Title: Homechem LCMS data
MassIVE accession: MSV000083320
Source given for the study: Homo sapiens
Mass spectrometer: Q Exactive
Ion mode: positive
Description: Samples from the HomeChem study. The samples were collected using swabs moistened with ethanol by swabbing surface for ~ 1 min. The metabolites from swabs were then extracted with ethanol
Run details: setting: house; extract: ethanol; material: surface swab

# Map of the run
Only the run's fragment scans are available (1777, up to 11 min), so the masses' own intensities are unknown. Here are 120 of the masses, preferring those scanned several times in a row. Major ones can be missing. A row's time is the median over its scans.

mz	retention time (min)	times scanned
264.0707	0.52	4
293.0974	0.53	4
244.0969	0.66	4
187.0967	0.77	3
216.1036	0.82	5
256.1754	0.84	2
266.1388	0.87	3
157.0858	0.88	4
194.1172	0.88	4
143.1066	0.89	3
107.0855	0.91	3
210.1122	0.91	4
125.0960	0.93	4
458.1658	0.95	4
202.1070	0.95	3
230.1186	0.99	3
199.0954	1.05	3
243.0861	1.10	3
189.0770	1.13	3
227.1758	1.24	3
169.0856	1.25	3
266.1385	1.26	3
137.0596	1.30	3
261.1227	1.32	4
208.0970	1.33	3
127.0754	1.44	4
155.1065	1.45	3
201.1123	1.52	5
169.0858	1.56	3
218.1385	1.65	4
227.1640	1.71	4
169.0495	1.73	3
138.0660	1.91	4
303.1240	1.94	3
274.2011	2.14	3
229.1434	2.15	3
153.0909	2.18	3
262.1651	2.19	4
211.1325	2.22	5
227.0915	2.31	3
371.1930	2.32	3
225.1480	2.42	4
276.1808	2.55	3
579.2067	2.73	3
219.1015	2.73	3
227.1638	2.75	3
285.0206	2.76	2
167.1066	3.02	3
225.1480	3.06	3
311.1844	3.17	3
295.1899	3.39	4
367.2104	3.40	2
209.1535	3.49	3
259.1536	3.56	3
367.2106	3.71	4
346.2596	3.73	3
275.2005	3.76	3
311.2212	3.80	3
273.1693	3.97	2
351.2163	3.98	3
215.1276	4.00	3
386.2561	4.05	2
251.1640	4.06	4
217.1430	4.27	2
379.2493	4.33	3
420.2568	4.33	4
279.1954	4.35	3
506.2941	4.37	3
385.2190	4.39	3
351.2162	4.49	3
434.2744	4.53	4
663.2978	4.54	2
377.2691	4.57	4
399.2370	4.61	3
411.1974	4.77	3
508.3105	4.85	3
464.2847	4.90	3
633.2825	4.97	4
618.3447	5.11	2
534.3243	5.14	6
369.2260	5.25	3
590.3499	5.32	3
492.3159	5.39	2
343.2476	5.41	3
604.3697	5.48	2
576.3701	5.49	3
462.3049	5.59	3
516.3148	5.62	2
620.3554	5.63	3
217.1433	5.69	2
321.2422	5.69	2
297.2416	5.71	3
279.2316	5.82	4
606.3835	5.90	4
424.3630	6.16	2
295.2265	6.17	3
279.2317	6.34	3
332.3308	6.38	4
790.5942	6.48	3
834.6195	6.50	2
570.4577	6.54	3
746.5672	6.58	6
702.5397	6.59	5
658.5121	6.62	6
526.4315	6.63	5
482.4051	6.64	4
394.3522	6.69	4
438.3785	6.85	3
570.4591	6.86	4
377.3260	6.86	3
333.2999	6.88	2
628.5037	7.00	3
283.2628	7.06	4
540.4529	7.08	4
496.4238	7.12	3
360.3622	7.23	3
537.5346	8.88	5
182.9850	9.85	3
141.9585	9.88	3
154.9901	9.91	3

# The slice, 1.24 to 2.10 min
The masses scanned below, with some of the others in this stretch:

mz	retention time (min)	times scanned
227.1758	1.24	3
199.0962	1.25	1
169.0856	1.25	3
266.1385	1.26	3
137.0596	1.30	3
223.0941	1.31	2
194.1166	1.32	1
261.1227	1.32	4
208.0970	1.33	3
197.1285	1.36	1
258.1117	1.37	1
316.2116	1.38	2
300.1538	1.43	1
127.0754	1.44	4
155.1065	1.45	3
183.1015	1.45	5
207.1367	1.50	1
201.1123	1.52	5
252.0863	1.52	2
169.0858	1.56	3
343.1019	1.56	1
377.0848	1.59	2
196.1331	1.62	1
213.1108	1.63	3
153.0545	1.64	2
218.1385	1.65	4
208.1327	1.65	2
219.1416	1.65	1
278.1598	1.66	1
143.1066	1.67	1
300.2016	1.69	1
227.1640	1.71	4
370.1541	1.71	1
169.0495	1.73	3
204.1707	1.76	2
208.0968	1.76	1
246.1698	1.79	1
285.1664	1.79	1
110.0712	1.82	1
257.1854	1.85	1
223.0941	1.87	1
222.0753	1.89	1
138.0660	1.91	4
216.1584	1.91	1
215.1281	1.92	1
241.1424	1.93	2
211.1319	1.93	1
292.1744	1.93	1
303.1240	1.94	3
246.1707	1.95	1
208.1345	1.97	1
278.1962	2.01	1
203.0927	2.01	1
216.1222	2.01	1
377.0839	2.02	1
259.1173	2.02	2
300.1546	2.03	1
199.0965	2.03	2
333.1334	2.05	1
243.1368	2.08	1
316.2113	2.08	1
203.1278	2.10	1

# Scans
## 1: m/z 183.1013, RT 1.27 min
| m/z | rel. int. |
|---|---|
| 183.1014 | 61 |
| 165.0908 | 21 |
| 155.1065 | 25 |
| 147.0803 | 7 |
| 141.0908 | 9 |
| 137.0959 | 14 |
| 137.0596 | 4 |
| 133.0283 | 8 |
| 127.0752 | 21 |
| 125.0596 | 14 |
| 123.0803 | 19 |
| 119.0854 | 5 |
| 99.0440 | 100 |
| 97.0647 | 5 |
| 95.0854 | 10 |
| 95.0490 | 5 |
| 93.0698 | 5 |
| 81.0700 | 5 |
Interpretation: The ion is C10H15O3+.
Fragment ions:
  81.0700 = C6H9+ (loss of C4H6O3)
  93.0698 = C7H9+ (loss of C3H6O3)
  95.0490 = C6H7O+ (loss of C4H8O2)
  95.0854 = C7H11+ (loss of C3H4O3)
  97.0647 = C6H9O+ (loss of C4H6O2)
  99.0440 = C5H7O2+ (loss of C5H8O)
  119.0854 = C9H11+ (loss of CH2O2 + H2O)
  123.0803 = C8H11O+ (loss of C2H4O2)
  125.0596 = C7H9O2+ (loss of C3H6O)
  127.0752 = C7H11O2+ (loss of C3H4O)
  137.0596 = C8H9O2+ (loss of C2H6O)
  137.0959 = C9H13O+ (loss of CH2O2)
  141.0908 = C8H13O2+ (loss of C2H2O)
  147.0803 = C10H11O+ (loss of 2 H2O)
  155.1065 = C9H15O2+ (loss of CO)
  165.0908 = C10H13O2+ (loss of H2O)
  183.1014 = C10H15O3+ precursor

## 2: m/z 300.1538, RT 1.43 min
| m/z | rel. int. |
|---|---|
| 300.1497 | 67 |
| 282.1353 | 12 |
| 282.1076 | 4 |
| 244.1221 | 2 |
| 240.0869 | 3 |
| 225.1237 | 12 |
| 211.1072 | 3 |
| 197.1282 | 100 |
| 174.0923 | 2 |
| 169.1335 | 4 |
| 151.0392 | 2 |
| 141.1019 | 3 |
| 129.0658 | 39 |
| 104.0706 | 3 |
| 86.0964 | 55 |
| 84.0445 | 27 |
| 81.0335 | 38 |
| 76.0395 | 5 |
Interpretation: By mass alone: 129.0658 C5H9N2O2+, 86.0964 C5H12N+, 84.0445 C4H6NO+, 81.0335 C5H5O+, 76.0395 C2H6NO2+. Often a marker: 86.0964 (leucine or isoleucine immonium), 84.0445 (glutamate or glutamine fragment); isomers are possible. Formula candidates: C13H22N3O5+, score 0.21.

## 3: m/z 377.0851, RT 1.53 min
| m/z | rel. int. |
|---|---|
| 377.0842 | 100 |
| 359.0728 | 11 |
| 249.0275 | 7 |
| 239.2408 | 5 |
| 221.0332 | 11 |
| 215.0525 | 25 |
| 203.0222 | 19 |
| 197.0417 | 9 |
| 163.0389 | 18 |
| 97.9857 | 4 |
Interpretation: Likely formula C16H18O9 ([M+Na]+, ion C16H18NaO9+).
Structure candidates for C16H18O9 [M+Na]+, most likely first:
  Chlorogenic Acid, O=C(C=Cc1ccc(O)c(O)c1)OC1CC(O)(C(=O)O)CC(O)C1O 0.35
  something else 0.65
Fragment ions:
  163.0389 = C9H7O3+
  197.0417 = C7H10NaO5+ (loss of C9H8O4)
  215.0525 = C7H12NaO6+ (loss of C9H6O3)
  359.0728 = C16H16NaO8+ (loss of H2O)
  377.0842 = C16H18NaO9+ precursor

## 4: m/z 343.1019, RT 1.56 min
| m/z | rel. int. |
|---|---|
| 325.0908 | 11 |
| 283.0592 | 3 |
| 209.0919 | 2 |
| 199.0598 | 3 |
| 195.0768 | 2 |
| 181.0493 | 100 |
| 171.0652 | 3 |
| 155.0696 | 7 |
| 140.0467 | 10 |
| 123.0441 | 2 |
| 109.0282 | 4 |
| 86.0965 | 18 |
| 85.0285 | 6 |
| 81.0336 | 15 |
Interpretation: Losses from the precursor: H2O to 325.0908, C6H10O5 to 181.0493. By mass alone: 86.0965 C5H12N+, 85.0285 C4H5O2+, 81.0336 C5H5O+. Often a marker: 86.0965 (leucine or isoleucine immonium); isomers are possible.

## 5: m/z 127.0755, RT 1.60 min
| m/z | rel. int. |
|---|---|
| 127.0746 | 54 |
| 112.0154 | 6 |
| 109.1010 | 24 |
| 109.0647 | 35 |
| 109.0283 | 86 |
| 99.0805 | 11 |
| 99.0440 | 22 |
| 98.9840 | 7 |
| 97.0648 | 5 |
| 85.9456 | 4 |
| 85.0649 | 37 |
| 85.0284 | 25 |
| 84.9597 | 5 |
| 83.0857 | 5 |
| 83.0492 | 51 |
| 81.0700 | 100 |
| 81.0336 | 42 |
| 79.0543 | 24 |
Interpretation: Likely formula C7H10O2 ([M+H]+, ion C7H11O2+).
Structure candidates for C7H10O2 [M+H]+, most likely first:
  2-oxohept-3-enal, CCCC=CC(=O)C=O 0.04
  5-propylfuran-3-one, CCCC1=CC(=O)CO1 0.04
  2-propylbut-2-enedial, CCCC(C=O)=CC=O 0.04
  4-oxohept-2-enal, CCCC(=O)C=CC=O 0.04
  something else 0.84
Fragment ions:
  79.0543 = C6H7+ (loss of CH4O2)
  81.0336 = C5H5O+ (loss of C2H6O)
  81.0700 = C6H9+ (loss of CH2O2)
  83.0492 = C5H7O+ (loss of C2H4O)
  83.0857 = C6H11+ (loss of CO2)
  85.0284 = C4H5O2+ (loss of C3H6)
  85.0649 = C5H9O+ (loss of C2H2O)
  97.0648 = C6H9O+ (loss of CH2O)
  99.0440 = C5H7O2+ (loss of C2H4)
  99.0805 = C6H11O+ (loss of CO)
  109.0647 = C7H9O+ (loss of H2O)
  127.0746 = C7H11O2+ precursor

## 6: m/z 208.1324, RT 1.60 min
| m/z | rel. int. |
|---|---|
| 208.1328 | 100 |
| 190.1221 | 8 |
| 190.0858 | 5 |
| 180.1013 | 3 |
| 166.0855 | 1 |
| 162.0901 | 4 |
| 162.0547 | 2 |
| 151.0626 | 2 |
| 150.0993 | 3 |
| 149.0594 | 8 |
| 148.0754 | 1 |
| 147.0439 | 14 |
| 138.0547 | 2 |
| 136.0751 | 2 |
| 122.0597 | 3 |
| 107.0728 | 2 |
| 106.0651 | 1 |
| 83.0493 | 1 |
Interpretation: The ion is C12H18NO2+.

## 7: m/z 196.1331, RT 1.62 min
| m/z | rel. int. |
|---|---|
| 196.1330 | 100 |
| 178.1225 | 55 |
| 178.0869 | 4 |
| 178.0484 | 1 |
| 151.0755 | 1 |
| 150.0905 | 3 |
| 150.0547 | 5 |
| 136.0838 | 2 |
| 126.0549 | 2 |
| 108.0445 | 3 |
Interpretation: The ion is C11H18NO2+.
Fragment ions:
  108.0445 = C6H6NO+ (loss of C5H12O)
  126.0549 = C6H8NO2+ (loss of C5H10)
  150.0905 = C9H12NO+ (loss of C2H6O)
  178.1225 = C11H16NO+ (loss of H2O)
  196.1330 = C11H18NO2+ precursor

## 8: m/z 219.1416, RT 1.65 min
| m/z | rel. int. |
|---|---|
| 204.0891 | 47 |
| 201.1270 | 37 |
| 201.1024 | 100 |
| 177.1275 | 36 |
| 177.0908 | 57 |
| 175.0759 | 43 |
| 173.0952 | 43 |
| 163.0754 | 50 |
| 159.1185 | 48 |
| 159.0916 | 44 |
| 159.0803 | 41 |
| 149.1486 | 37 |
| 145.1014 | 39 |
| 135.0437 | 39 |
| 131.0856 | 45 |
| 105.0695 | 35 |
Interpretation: Tentative composition C10H20NO4+. What was isolated is the M+1 isotope of that ion.

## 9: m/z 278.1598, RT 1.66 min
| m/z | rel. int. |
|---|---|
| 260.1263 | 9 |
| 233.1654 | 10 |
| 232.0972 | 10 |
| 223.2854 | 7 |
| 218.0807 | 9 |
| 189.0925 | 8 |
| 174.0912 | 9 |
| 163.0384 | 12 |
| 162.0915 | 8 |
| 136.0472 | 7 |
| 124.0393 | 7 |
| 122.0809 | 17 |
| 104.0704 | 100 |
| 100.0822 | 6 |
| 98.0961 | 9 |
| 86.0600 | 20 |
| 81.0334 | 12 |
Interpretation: Likely formula C12H23NO6 ([M+H]+, ion C12H24NO6+). This scan alone may not settle the call.
Fragment ions:
  81.0334 = C5H5O+
  86.0600 = C4H8NO+ (loss of C8H16O5)
  98.0961 = C6H12N+ (loss of C6H12O6)
  104.0704 = C4H10NO2+ (loss of C8H14O4)
  122.0809 = C4H12NO3+ (loss of C8H12O3)
  124.0393 = C6H6NO2+
  162.0915 = C10H12NO+
  174.0912 = C11H12NO+

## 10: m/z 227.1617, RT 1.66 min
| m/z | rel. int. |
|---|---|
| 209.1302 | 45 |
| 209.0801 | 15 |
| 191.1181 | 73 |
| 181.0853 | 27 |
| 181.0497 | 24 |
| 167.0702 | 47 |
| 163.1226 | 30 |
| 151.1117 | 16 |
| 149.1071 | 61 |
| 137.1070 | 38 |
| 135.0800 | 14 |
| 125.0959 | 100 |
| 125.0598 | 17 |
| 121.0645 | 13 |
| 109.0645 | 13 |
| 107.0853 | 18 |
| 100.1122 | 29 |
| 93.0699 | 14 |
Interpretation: By mass alone: 151.1117 C10H15O+.

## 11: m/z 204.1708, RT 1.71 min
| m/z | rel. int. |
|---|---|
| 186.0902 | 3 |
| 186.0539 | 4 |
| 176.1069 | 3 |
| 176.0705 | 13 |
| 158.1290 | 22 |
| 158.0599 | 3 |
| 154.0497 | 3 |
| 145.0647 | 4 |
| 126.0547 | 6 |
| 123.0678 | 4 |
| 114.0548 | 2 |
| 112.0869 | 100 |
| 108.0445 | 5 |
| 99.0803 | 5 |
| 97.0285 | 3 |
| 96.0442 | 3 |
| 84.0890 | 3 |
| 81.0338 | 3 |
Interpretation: Likely formula C9H21N3O2 ([M+H]+, ion C9H22N3O2+). This scan alone may not settle the call.
Fragment ions:
  99.0803 = C6H11O+ (loss of C3H11N3O)
  108.0445 = C6H6NO+
  112.0869 = C5H10N3+
  158.1290 = C7H16N3O+ (loss of C2H6O)

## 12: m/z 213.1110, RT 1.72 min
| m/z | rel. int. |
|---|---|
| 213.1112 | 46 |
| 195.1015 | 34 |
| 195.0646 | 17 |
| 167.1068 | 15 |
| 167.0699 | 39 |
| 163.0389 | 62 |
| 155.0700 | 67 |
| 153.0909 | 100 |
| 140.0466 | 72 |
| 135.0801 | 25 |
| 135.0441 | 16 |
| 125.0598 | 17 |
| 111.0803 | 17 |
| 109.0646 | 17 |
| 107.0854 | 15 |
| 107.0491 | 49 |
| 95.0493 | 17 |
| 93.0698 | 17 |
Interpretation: Tentative composition C11H17O4+. This scan alone may not settle the call.
Fragment ions:
  93.0698 = C7H9+ (loss of C4H8O4)
  95.0493 = C6H7O+ (loss of C5H10O3)
  107.0491 = C7H7O+ (loss of C4H10O3)
  107.0854 = C8H11+ (loss of C3H6O4)
  109.0646 = C7H9O+ (loss of C4H8O3)
  111.0803 = C7H11O+ (loss of C4H6O3)
  125.0598 = C7H9O2+ (loss of C4H8O2)
  135.0441 = C8H7O2+
  140.0466 = C7H8O3+•
  153.0909 = C9H13O2+ (loss of C2H4O2)
  155.0700 = C8H11O3+ (loss of C3H6O)
  167.0699 = C9H11O3+ (loss of C2H6O)
  167.1068 = C10H15O2+ (loss of CH2O2)
  195.1015 = C11H15O3+ (loss of H2O)
  213.1112 = C11H17O4+ precursor

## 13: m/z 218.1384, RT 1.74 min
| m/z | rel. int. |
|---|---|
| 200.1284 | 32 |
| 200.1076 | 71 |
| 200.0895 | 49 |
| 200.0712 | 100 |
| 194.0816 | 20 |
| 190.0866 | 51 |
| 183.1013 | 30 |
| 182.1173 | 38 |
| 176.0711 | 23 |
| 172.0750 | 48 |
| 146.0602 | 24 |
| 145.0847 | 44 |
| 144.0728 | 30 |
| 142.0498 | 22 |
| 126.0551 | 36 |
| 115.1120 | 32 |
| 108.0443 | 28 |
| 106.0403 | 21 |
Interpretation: Tentative composition C10H20NO4+. This scan alone may not settle the call.

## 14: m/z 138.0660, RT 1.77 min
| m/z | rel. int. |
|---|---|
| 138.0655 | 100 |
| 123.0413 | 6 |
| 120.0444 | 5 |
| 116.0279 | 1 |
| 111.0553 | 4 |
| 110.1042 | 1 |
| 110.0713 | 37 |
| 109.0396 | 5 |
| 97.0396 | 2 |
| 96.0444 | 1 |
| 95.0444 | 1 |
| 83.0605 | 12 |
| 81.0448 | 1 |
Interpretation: Likely formula C6H7N3O ([M+H]+, ion C6H8N3O+).
Fragment ions:
  83.0605 = C4H7N2+ (loss of C2HNO)
  97.0396 = C4H5N2O+ (loss of C2H3N)
  109.0396 = C5H5N2O+ (loss of CH3N)
  110.0713 = C5H8N3+ (loss of CO)
  111.0553 = C5H7N2O+ (loss of HCN)
  138.0655 = C6H8N3O+ precursor

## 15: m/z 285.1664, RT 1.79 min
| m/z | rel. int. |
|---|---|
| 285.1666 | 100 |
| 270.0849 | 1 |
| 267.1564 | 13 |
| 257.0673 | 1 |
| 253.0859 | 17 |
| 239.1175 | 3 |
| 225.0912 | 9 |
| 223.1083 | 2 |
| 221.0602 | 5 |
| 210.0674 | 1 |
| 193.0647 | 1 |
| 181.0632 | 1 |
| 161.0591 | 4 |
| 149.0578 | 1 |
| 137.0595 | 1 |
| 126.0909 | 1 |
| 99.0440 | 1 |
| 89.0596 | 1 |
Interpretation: Losses from the precursor: H2O to 267.1564.

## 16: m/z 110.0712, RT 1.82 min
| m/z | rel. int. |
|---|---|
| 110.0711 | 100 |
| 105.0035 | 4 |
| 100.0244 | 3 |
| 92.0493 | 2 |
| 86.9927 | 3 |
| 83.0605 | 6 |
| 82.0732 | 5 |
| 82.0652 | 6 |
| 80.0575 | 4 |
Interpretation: Likely formula C5H7N3 ([M+H]+, ion C5H8N3+).

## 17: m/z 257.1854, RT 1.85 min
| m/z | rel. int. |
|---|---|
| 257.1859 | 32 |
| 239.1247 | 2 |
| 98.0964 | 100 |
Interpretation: Likely formula C13H24N2O3 ([M+H]+, ion C13H25N2O3+). Likely class: Carboxylic acids and derivatives.
Fragment ions:
  98.0964 = C6H12N+ (loss of C7H13NO3)
  257.1859 = C13H25N2O3+ precursor

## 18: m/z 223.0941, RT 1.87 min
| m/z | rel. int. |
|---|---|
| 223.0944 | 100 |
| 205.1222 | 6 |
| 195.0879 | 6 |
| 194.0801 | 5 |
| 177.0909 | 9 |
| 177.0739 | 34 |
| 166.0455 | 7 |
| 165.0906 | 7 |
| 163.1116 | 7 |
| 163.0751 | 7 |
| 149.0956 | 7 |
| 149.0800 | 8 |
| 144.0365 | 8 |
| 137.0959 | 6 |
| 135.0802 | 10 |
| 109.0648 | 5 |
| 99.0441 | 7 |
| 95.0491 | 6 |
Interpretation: Tentative composition C10H16NaO4+. This scan alone may not settle the call.

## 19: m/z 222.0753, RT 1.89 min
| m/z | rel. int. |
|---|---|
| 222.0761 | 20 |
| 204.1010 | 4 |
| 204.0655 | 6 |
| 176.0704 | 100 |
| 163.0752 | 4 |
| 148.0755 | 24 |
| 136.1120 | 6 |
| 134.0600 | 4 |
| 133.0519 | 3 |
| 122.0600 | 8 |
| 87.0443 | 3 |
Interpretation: Likely formula C11H11NO4 ([M+H]+, ion C11H12NO4+).
Fragment ions:
  122.0600 = C7H8NO+ (loss of C4H4O3)
  134.0600 = C8H8NO+ (loss of C3H4O3)
  148.0755 = C9H10NO+ (loss of C2H2O3)
  163.0752 = C10H11O2+ (loss of CHNO2)
  176.0704 = C10H10NO2+ (loss of CH2O2)
  204.0655 = C11H10NO3+ (loss of H2O)
  222.0761 = C11H12NO4+ precursor

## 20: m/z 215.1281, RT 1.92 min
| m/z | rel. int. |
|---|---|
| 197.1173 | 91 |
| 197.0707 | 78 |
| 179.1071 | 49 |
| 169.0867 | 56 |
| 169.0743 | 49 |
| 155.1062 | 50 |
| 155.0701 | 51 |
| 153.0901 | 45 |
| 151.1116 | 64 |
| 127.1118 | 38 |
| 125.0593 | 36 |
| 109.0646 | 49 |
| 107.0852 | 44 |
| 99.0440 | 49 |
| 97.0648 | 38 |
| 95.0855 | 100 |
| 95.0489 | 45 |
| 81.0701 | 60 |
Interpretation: Tentative composition C11H19O4+.
Fragment ions:
  81.0701 = C6H9+ (loss of C5H10O4)
  95.0489 = C6H7O+ (loss of C5H12O3)
  95.0855 = C7H11+ (loss of C4H8O4)
  97.0648 = C6H9O+ (loss of C5H10O3)
  99.0440 = C5H7O2+ (loss of C6H12O2)
  107.0852 = C8H11+ (loss of C3H8O4)
  109.0646 = C7H9O+ (loss of C4H10O3)
  125.0593 = C7H9O2+ (loss of C4H10O2)
  127.1118 = C8H15O+ (loss of C3H4O3)
  151.1116 = C10H15O+ (loss of CH2O2 + H2O)
  153.0901 = C9H13O2+ (loss of C2H6O2)
  155.0701 = C8H11O3+ (loss of C3H8O)
  155.1062 = C9H15O2+ (loss of C2H4O2)
  169.0867 = C9H13O3+ (loss of C2H6O)
  179.1071 = C11H15O2+ (loss of 2 H2O)
  197.1173 = C11H17O3+ (loss of H2O)

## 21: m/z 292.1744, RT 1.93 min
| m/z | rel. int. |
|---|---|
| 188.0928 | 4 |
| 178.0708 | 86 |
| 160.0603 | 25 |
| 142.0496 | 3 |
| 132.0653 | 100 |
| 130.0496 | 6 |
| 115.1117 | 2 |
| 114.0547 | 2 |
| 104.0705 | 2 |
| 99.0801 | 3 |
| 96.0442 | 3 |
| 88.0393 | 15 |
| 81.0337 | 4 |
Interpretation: Likely formula C13H25NO6 ([M+H]+, ion C13H26NO6+). Likely class: Carboxylic acids and derivatives.
Structure candidates for C13H25NO6 [M+H]+, most likely first:
  CCCCCC(=O)CC(NCC(O)C(O)CO)C(=O)O (in silico) 0.11
  something else 0.89
Fragment ions:
  81.0337 = C5H5O+
  88.0393 = C3H6NO2+
  130.0496 = C5H8NO3+ (loss of C8H18O3)
  132.0653 = C5H10NO3+ (loss of C8H16O3)
  160.0603 = C6H10NO4+ (loss of C7H16O2)
  178.0708 = C6H12NO5+ (loss of C7H14O)

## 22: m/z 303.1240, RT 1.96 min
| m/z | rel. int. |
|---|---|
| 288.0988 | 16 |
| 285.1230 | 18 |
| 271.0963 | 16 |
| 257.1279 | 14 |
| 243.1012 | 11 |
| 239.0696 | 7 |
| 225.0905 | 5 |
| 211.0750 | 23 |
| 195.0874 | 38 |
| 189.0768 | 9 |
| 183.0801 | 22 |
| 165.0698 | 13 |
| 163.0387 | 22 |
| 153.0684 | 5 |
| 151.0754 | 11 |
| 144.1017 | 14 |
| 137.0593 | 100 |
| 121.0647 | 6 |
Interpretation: Tentative composition C17H19O5+.
Fragment ions:
  121.0647 = C8H9O+ (loss of C9H10O4)
  137.0593 = C8H9O2+ (loss of C9H10O3)
  151.0754 = C9H11O2+ (loss of C8H8O3)
  163.0387 = C9H7O3+ (loss of C8H12O2)
  165.0698 = C13H9+ (loss of C4H10O5)
  183.0801 = C13H11O+ (loss of C4H8O4)
  211.0750 = C14H11O2+ (loss of C3H8O3)
  225.0905 = C15H13O2+ (loss of C2H6O3)
  239.0696 = C15H11O3+
  243.1012 = C15H15O3+ (loss of C2H4O2)
  271.0963 = C16H15O4+ (loss of CH4O)
  288.0988 = C16H16O5+•

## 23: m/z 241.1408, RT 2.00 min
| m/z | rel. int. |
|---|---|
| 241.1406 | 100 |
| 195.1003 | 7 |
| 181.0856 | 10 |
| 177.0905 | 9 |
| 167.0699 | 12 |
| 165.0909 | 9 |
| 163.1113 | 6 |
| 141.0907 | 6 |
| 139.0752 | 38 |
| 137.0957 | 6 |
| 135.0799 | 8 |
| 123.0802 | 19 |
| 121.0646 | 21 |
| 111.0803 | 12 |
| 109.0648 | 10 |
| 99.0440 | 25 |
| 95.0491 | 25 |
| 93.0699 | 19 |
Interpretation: Formula candidates: C11H22NaO4+, score 0.24. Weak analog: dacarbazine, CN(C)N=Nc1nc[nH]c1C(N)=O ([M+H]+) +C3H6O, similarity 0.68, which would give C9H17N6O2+.

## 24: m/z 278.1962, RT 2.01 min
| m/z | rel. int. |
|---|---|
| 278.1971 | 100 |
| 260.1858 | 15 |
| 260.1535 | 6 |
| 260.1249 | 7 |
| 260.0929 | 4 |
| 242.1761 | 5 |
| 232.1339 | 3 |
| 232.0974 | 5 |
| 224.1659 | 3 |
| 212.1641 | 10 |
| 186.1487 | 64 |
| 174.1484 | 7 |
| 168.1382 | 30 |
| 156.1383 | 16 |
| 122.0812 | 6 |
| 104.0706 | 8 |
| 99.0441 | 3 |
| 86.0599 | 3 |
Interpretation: Likely formula C13H27NO5 ([M+H]+, ion C13H28NO5+).
Structure candidates for C13H27NO5 [M+H]+, most likely first:
  O=C(O)CCCCCCCCNCC(O)C(O)CO (in silico) 0.10
  O=C(O)CCCCCCCCNC(CO)(CO)CO (in silico) 0.08
  something else 0.82
Fragment ions:
  86.0599 = C4H8NO+ (loss of C9H20O4)
  99.0441 = C5H7O2+
  104.0706 = C4H10NO2+ (loss of C9H18O3)
  122.0812 = C4H12NO3+ (loss of C9H16O2)
  156.1383 = C9H18NO+ (loss of C4H10O4)
  168.1382 = C10H18NO+
  174.1484 = C9H20NO2+ (loss of C4H8O3)
  186.1487 = C10H20NO2+ (loss of C3H8O3)
  212.1641 = C12H22NO2+
  260.1858 = C13H26NO4+ (loss of H2O)
  278.1971 = C13H28NO5+ precursor

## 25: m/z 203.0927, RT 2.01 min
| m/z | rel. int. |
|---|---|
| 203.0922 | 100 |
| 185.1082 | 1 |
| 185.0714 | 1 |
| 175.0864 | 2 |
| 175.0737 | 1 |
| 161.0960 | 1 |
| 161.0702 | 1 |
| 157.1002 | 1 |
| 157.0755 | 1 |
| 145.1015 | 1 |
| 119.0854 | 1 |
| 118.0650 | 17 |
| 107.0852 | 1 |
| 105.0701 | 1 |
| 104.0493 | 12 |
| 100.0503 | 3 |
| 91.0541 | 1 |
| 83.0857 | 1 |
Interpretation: Likely formula C10H10N4O ([M+H]+, ion C10H11N4O+).
Structure candidates for C10H10N4O [M+H]+, most likely first:
  Metamitron, Cc1nnc(-c2ccccc2)c(=O)n1N 0.24
  6-amino-2-methyl-3-phenyl-1,2,4-triazin-5-one, Cn1nc(N)c(=O)nc1-c1ccccc1 0.05
  something else 0.71
Fragment ions:
  91.0541 = C7H7+ (loss of C3H4N4O)
  100.0503 = C3H6N3O+ (loss of C7H5N)
  104.0493 = C7H6N+ (loss of C3H5N3O)
  105.0701 = C8H9+ (loss of C2H2N4O)
  107.0852 = C8H11+ (loss of C2N4O)
  118.0650 = C8H8N+ (loss of C2H3N3O)
  161.0702 = C9H9N2O+ (loss of CH2N2)
  203.0922 = C10H11N4O+ precursor

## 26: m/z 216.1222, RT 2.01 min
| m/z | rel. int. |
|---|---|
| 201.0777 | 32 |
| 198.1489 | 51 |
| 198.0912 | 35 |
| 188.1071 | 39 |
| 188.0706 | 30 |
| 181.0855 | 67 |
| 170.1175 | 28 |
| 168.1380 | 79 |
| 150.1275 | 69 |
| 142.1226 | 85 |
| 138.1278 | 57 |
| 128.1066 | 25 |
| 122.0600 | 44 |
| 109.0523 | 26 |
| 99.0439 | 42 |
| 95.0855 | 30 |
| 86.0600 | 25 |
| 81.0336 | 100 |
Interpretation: Tentative composition C10H18NO4+.
Fragment ions:
  81.0336 = C5H5O+ (loss of C5H13NO3)
  86.0600 = C4H8NO+ (loss of C6H10O3)
  95.0855 = C7H11+ (loss of C3H7NO4)
  99.0439 = C5H7O2+ (loss of C5H11NO2)
  109.0523 = C6H7NO+•
  122.0600 = C7H8NO+
  128.1066 = C7H14NO+ (loss of C3H4O3)
  138.1278 = C9H16N+ (loss of CH2O4)
  142.1226 = C8H16NO+ (loss of C2H2O3)
  170.1175 = C9H16NO2+ (loss of CH2O2)
  181.0855 = C10H13O3+ (loss of H2O + NH3)

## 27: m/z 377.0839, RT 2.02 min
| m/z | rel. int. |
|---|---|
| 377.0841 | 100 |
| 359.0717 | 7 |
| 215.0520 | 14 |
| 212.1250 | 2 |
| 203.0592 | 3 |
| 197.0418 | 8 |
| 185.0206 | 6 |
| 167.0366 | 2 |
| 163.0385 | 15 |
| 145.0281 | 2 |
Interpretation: Chlorogenic Acid, C16H18O9, [M+Na]+, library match (level 2). SMILES O=C(C=Cc1ccc(O)c(O)c1)OC1CC(O)(C(=O)O)CC(O)C1O. Class: Organooxygen compounds.
Fragment ions:
  163.0385 = C9H7O3+ caffeoyl acylium
  185.0206 = C9H6NaO3+ (loss of C7H12O6)
  197.0418 = C7H10NaO5+ (loss of C9H8O4)
  215.0520 = C7H12NaO6+ (loss of C9H6O3)
  377.0841 = C16H18NaO9+ precursor

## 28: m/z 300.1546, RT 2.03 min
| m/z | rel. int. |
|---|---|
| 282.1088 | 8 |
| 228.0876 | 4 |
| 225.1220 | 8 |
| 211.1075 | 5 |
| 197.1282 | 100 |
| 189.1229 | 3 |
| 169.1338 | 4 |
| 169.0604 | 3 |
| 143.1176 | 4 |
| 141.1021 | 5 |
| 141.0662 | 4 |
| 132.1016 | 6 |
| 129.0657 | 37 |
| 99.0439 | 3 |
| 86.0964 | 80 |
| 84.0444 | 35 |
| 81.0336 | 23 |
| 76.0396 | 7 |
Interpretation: Likely formula C13H21N3O5 ([M+H]+, ion C13H22N3O5+).
Fragment ions:
  76.0396 = C2H6NO2+
  81.0336 = C5H5O+
  84.0444 = C4H6NO+
  86.0964 = C5H12N+
  129.0657 = C5H9N2O2+ (loss of C8H13NO3)
  132.1016 = C6H14NO2+ (loss of C7H8N2O3)
  141.1021 = C7H13N2O+ (loss of C6H9NO4)
  169.1338 = C9H17N2O+ (loss of C4H5NO4)
  197.1282 = C10H17N2O2+ (loss of C3H5NO3)
  211.1075 = C10H15N2O3+ (loss of C3H7NO2)

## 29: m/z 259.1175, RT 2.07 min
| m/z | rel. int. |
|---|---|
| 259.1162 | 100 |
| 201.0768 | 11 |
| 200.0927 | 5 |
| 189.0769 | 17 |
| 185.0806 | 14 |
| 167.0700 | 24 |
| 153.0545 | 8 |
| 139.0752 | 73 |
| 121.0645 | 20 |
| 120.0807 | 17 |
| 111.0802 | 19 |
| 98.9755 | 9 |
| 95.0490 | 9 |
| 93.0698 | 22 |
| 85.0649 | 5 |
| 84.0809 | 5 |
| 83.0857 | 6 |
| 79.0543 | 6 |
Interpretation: By mass alone: 153.0545 C8H9O3+, 121.0645 C8H9O+, 120.0807 C8H10N+, 111.0802 C7H11O+, 95.0490 C6H7O+, 93.0698 C7H9+, 85.0649 C5H9O+, 84.0809 C5H10N+, 83.0857 C6H11+, 79.0543 C6H7+. Often a marker: 120.0807 (phenylalanine immonium); isomers are possible. Formula candidates: C12H19O6+, score 0.40.

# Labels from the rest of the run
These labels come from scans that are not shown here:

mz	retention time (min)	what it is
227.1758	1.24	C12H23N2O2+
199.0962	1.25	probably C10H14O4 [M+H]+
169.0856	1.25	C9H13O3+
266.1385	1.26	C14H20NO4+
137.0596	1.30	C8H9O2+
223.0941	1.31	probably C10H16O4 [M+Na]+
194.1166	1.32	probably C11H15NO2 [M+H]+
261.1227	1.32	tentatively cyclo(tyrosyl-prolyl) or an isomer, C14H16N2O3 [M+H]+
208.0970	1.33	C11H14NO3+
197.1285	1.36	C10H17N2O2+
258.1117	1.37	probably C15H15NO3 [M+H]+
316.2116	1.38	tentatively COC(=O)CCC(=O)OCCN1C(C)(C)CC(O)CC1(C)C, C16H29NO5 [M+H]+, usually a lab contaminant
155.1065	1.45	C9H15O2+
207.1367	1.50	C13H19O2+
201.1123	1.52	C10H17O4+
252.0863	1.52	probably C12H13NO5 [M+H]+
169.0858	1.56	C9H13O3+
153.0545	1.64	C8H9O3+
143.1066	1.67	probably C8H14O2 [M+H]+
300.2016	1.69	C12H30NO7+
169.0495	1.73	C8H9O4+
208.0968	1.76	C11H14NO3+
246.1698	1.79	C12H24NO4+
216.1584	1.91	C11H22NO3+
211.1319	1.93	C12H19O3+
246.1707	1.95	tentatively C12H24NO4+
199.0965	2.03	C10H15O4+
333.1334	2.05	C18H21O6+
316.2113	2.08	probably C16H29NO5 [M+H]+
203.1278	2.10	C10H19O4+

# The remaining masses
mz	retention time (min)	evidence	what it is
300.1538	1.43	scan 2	unassigned
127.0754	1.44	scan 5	probably C7H10O2 [M+H]+
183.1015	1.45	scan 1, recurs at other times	C10H15O3+ (perhaps background, or a peak's tail)
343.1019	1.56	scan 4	unassigned
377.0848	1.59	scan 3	probably C16H18O9 [M+Na]+
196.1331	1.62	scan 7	C11H18NO2+
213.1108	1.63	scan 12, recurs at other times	tentatively C11H17O4+ (perhaps background, or a peak's tail)
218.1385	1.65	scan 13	tentatively C10H20NO4+
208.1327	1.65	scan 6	probably C12H18NO2+
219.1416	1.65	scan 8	perhaps an isotope peak of C10H20NO4+
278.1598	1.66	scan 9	probably C12H23NO6 [M+H]+
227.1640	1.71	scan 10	unassigned
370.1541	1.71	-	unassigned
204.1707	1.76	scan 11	probably C9H21N3O2 [M+H]+
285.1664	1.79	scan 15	unassigned
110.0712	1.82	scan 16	probably C5H7N3 [M+H]+
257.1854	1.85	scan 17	probably C13H24N2O3 [M+H]+
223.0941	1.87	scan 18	tentatively C10H16NaO4+
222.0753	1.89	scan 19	probably C11H11NO4 [M+H]+
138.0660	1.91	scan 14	probably C6H7N3O [M+H]+
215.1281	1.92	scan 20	tentatively C11H19O4+
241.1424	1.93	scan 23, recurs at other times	unassigned (perhaps background, or a peak's tail)
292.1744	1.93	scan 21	probably C13H25NO6 [M+H]+
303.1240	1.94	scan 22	tentatively C17H19O5+
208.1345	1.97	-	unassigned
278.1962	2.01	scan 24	probably C13H27NO5 [M+H]+
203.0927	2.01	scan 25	probably C10H10N4O [M+H]+
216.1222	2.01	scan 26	tentatively C10H18NO4+
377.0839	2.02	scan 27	putatively Chlorogenic Acid, C16H18O9 [M+Na]+
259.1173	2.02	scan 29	unassigned
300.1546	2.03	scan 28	probably C13H21N3O5 [M+H]+
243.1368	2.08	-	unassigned